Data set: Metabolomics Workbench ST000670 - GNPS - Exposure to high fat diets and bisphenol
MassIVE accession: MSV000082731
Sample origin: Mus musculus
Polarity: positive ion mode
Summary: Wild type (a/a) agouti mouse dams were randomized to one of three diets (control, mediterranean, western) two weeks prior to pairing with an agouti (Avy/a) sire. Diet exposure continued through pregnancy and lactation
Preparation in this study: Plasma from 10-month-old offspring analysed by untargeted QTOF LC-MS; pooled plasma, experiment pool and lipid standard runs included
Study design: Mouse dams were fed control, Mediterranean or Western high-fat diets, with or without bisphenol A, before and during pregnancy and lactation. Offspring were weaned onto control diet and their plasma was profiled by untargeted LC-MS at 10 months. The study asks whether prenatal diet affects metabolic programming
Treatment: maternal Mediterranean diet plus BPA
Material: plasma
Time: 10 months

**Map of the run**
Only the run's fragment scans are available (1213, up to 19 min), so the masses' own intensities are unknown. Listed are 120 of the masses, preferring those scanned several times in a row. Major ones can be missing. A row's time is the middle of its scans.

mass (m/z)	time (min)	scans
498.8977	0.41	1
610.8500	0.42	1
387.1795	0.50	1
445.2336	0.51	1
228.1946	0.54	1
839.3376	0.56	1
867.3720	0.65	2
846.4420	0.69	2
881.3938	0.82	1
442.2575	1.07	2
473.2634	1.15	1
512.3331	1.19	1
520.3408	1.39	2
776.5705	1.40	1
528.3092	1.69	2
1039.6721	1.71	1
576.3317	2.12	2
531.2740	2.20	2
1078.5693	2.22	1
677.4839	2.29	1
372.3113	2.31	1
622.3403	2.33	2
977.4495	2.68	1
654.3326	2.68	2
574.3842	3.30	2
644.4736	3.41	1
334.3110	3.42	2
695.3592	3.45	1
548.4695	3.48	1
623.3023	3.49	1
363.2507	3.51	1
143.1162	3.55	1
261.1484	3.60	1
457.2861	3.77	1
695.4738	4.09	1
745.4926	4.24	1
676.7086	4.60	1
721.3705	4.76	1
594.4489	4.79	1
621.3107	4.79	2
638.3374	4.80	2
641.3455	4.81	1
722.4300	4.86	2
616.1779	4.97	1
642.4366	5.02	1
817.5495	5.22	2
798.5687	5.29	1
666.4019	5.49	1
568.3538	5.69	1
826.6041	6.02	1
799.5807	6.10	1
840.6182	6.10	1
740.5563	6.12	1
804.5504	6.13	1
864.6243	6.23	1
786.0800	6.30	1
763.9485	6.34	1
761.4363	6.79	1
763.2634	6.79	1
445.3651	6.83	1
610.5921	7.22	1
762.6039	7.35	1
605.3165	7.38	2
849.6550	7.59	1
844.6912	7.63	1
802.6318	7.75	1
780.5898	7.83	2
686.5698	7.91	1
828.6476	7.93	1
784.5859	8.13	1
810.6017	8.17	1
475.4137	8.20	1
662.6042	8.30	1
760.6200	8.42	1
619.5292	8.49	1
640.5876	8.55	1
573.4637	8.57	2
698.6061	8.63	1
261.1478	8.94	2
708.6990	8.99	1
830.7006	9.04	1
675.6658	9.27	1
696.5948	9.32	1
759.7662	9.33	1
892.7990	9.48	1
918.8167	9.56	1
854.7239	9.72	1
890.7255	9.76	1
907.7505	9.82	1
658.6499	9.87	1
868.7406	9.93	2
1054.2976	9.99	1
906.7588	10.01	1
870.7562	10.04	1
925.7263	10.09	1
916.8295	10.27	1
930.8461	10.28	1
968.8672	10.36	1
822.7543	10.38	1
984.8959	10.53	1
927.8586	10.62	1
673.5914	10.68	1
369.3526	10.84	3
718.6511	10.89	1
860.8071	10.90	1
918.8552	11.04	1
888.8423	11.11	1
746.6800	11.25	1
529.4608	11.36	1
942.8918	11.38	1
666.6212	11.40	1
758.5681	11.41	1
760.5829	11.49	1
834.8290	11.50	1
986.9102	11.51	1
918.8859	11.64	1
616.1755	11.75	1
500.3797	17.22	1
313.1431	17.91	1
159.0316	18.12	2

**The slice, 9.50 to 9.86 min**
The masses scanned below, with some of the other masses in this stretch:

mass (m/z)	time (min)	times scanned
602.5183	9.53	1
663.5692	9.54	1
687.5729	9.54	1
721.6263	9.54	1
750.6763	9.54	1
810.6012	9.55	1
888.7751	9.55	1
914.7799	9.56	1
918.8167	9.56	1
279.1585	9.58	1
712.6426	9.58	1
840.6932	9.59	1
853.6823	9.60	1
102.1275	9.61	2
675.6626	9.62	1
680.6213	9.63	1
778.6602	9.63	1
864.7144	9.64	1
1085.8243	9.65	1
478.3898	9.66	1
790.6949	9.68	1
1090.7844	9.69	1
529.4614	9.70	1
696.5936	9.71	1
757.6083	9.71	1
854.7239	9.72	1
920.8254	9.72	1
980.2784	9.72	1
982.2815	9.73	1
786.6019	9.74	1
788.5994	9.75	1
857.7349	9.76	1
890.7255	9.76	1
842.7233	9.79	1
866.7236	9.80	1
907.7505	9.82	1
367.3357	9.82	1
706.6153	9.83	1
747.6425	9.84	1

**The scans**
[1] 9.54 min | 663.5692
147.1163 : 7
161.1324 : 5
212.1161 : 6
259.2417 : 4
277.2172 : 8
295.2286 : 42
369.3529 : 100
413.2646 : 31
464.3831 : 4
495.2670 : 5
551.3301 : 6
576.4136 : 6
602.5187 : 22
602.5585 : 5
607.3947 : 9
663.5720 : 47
Best ion formula, uncertain: C45H75O3+. A better scan would help confirm this.
Peak assignments:
- m/z 663.5720 C45H75O3+ (precursor)
- m/z 369.3529 C27H45+
- m/z 295.2286 C18H31O3+
- m/z 277.2172 C18H29O2+
- m/z 259.2417 C19H31+
- m/z 161.1324 C12H17+
- m/z 147.1163 C11H15+

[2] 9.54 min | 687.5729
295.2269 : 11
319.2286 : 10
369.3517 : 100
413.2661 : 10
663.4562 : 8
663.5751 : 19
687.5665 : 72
Ion C47H75O3+, likely [M+H]+ of C47H74O3; structure open. Class: Steroids and steroid derivatives.
Peak assignments:
- m/z 687.5665 C47H75O3+ (precursor)
- m/z 369.3517 C27H45+
- m/z 319.2286 C20H31O3+
- m/z 295.2269 C18H31O3+

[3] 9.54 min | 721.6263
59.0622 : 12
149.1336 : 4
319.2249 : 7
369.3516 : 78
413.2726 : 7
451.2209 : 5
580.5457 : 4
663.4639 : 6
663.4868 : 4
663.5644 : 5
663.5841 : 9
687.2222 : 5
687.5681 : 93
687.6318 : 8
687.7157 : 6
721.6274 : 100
Best ion formula, uncertain: C47H81N2O3+. This ion alone may not settle the call.

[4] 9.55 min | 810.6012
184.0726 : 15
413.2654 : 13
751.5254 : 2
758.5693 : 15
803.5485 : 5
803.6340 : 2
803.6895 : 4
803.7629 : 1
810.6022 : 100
Best ion formula, uncertain: C46H85NO8P+.
Peak assignments:
- m/z 810.6022 C46H85NO8P+ (precursor)
- m/z 758.5693 C42H81NO8P+
- m/z 751.5254 C43H76O8P+
- m/z 184.0726 C5H15NO4P+

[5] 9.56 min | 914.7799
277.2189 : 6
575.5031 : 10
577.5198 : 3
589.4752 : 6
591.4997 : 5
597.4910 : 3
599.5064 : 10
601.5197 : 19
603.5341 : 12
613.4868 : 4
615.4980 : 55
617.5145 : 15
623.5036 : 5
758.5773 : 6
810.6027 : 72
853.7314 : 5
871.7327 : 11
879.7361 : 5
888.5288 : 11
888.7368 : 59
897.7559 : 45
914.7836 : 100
Ion formula C55H105NNaO7+; adduct and structure open. This ion alone may not settle the call.
Peak assignments:
- m/z 914.7836 C55H105NNaO7+ (precursor)
- m/z 897.7559 C55H102NaO7+
- m/z 871.7327 C53H100NaO7+
- m/z 853.7314 C53H98NaO6+
- m/z 615.4980 C37H68NaO5+

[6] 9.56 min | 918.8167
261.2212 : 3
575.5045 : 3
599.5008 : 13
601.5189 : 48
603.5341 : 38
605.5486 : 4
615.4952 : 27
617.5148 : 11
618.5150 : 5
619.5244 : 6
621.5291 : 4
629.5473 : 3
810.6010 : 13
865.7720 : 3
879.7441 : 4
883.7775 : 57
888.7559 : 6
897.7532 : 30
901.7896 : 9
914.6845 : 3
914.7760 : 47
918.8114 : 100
Best ion formula, uncertain: C57H108NO7+.
Peak assignments:
- m/z 918.8114 C57H108NO7+ (precursor)
- m/z 901.7896 C57H105O7+
- m/z 883.7775 C57H103O6+
- m/z 629.5473 C41H73O4+
- m/z 617.5148 C39H69O5+
- m/z 605.5486 C39H73O4+
- m/z 603.5341 C39H71O4+
- m/z 601.5189 C39H69O4+
- m/z 575.5045 C37H67O4+
- m/z 261.2212 C18H29O+

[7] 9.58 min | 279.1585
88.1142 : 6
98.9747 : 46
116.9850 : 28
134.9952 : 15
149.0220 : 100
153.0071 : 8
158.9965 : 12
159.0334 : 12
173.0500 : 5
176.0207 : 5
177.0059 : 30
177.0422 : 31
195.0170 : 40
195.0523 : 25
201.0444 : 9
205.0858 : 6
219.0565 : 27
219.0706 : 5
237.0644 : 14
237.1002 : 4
Ion formula C16H23O4+; adduct and structure open. Some main peaks are unassigned, so the spectrum may be mixed.

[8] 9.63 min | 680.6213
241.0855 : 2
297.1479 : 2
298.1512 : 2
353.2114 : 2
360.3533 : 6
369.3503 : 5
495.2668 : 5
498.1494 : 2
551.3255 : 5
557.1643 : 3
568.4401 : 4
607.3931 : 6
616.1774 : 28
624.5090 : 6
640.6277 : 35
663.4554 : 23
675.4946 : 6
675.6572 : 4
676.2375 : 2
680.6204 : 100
Best ion formula, uncertain: C42H82NO5+. A better scan would help confirm this.

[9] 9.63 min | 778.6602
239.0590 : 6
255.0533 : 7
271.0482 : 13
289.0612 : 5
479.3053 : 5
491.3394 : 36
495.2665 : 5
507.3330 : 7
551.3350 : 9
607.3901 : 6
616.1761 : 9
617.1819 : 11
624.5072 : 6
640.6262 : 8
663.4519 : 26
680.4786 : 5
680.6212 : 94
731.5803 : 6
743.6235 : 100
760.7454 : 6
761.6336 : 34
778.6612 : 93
Losses from the precursor: NH3 to 761.6336, H2O + NH3 to 743.6235. No formula scored well. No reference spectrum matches.

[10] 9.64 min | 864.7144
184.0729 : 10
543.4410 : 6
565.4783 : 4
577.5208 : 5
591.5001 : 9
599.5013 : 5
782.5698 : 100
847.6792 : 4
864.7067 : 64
Best ion formula, uncertain: C55H94NO6+. A better scan would help confirm this. Some main peaks are unassigned, so the spectrum may be mixed.

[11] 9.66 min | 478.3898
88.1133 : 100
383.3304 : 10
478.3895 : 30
Best ion formula, uncertain: C29H52NO4+. A better scan would help confirm this.
Peak assignments:
- m/z 478.3895 C29H52NO4+ (precursor)
- m/z 383.3304 C27H43O+
- m/z 88.1133 C5H14N+

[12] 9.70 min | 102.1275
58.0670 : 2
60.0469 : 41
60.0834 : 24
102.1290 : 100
Best ion formula, uncertain: C6H16N+.

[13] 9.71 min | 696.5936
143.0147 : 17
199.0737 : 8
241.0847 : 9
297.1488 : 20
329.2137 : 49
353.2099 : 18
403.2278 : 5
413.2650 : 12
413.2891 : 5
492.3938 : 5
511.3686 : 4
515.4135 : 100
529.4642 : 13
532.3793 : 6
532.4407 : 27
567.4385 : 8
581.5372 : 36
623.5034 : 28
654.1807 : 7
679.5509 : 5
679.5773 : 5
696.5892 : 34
Best ion formula, uncertain: C45H78NO4+. A better scan would help confirm this.
Peak assignments:
- m/z 696.5892 C45H78NO4+ (precursor)
- m/z 623.5034 C41H67O4+
- m/z 567.4385 C37H59O4+
- m/z 529.4642 C35H61O3+
- m/z 353.2099 C23H29O3+
- m/z 329.2137 C24H27N+•
- m/z 297.1488 C19H21O3+
- m/z 241.0847 C15H13O3+

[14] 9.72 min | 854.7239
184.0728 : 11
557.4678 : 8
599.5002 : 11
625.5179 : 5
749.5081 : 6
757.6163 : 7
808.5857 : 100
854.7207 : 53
Best ion formula, uncertain: C54H96NO6+. Some main peaks are unassigned, so the spectrum may be mixed.

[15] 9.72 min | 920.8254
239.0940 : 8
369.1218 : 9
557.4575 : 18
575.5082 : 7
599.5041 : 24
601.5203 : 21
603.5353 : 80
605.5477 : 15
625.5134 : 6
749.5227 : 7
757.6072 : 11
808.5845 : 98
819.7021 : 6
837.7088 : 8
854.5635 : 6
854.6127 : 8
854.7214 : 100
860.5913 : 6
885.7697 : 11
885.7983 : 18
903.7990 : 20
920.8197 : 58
Ion formula C57H110NO7+; adduct and structure open. A better scan would help confirm this.

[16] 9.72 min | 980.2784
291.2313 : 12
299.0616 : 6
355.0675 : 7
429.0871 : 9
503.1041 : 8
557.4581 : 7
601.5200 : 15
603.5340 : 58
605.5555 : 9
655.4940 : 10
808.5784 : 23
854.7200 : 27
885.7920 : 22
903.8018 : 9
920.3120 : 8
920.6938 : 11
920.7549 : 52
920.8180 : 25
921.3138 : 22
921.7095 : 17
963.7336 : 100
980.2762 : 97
Likely siloxane background ion. A better scan would help confirm this.

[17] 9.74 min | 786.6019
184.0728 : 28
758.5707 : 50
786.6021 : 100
Best ion formula, uncertain: C44H85NO8P+. Class: Glycerophospholipids.
Peak assignments:
- m/z 786.6021 C44H85NO8P+ (precursor)
- m/z 758.5707 C42H81NO8P+
- m/z 184.0728 C5H15NO4P+

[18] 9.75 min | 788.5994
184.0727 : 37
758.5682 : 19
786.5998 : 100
Best ion formula, uncertain: C44H85NO8P+. What was isolated is the M+2 isotope of that ion.

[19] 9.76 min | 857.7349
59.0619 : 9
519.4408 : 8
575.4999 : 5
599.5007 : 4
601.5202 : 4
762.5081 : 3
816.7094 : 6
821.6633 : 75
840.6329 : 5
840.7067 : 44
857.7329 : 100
Best ion formula, uncertain: C53H97N2O6+. This ion alone may not settle the call.

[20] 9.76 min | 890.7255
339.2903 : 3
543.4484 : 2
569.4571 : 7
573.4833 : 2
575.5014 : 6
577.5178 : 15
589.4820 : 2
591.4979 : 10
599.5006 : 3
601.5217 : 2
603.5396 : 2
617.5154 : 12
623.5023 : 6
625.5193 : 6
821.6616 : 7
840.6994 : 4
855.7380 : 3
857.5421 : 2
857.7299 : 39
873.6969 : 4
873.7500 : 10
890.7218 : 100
Ion formula C57H96NO6+; adduct and structure open.
Peak assignments:
- m/z 890.7218 C57H96NO6+ (precursor)
- m/z 873.6969 C57H93O6+
- m/z 821.6616 C53H89O6+
- m/z 625.5193 C41H69O4+
- m/z 623.5023 C41H67O4+
- m/z 617.5154 C39H69O5+
- m/z 599.5006 C39H67O4+
- m/z 591.4979 C37H67O5+
- m/z 589.4820 C37H65O5+
- m/z 577.5178 C37H69O4+
- m/z 575.5014 C37H67O4+
- m/z 573.4833 C37H65O4+
- m/z 569.4571 C37H61O4+
- m/z 339.2903 C21H39O3+

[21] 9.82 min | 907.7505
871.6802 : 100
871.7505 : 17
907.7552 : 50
Best ion formula, uncertain: C57H99N2O6+. This ion alone may not settle the call. Some main peaks are unassigned, so the spectrum may be mixed.

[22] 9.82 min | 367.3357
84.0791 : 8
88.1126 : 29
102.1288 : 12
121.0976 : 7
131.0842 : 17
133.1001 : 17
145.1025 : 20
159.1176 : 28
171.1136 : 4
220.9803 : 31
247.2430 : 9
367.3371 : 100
Low-mass fragments fit 159.1176 C12H15+, 102.1288 C6H16N+, 88.1126 C5H14N+. No formula scored well. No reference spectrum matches.

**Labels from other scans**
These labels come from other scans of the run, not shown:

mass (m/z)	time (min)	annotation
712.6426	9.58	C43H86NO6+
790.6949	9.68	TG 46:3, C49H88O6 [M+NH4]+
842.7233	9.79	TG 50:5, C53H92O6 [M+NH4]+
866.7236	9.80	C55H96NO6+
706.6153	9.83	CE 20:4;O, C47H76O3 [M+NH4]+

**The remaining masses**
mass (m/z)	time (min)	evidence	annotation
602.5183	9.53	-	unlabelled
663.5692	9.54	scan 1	tentatively C45H75O3+
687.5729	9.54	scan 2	probably C47H74O3 [M+H]+
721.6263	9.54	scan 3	tentatively C47H81N2O3+
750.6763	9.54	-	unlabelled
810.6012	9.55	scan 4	tentatively C46H85NO8P+
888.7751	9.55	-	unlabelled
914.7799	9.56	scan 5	probably C55H105NNaO7+
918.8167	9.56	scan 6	tentatively C57H108NO7+
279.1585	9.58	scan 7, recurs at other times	probably C16H23O4+ (the spectrum may be mixed) (perhaps background, or a peak's tail)
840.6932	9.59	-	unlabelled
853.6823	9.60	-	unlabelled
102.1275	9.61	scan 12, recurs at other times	tentatively C6H16N+ (perhaps background, or a peak's tail)
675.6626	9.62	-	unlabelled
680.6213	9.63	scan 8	tentatively C42H82NO5+
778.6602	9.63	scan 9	unlabelled
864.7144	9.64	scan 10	tentatively C55H94NO6+ (the spectrum may be mixed)
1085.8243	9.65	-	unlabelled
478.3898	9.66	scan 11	tentatively C29H52NO4+
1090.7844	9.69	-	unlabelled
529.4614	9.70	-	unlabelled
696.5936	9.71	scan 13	tentatively C45H78NO4+
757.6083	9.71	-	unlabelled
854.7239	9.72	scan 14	tentatively C54H96NO6+ (the spectrum may be mixed)
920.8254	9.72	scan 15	probably C57H110NO7+
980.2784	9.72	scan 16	probably a siloxane background ion
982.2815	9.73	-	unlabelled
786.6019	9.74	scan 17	tentatively C44H85NO8P+
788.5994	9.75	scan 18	perhaps an isotope peak of C44H85NO8P+
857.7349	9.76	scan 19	tentatively C53H97N2O6+
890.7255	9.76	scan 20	C57H96NO6+
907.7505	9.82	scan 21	tentatively C57H99N2O6+ (the spectrum may be mixed)
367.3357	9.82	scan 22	unlabelled
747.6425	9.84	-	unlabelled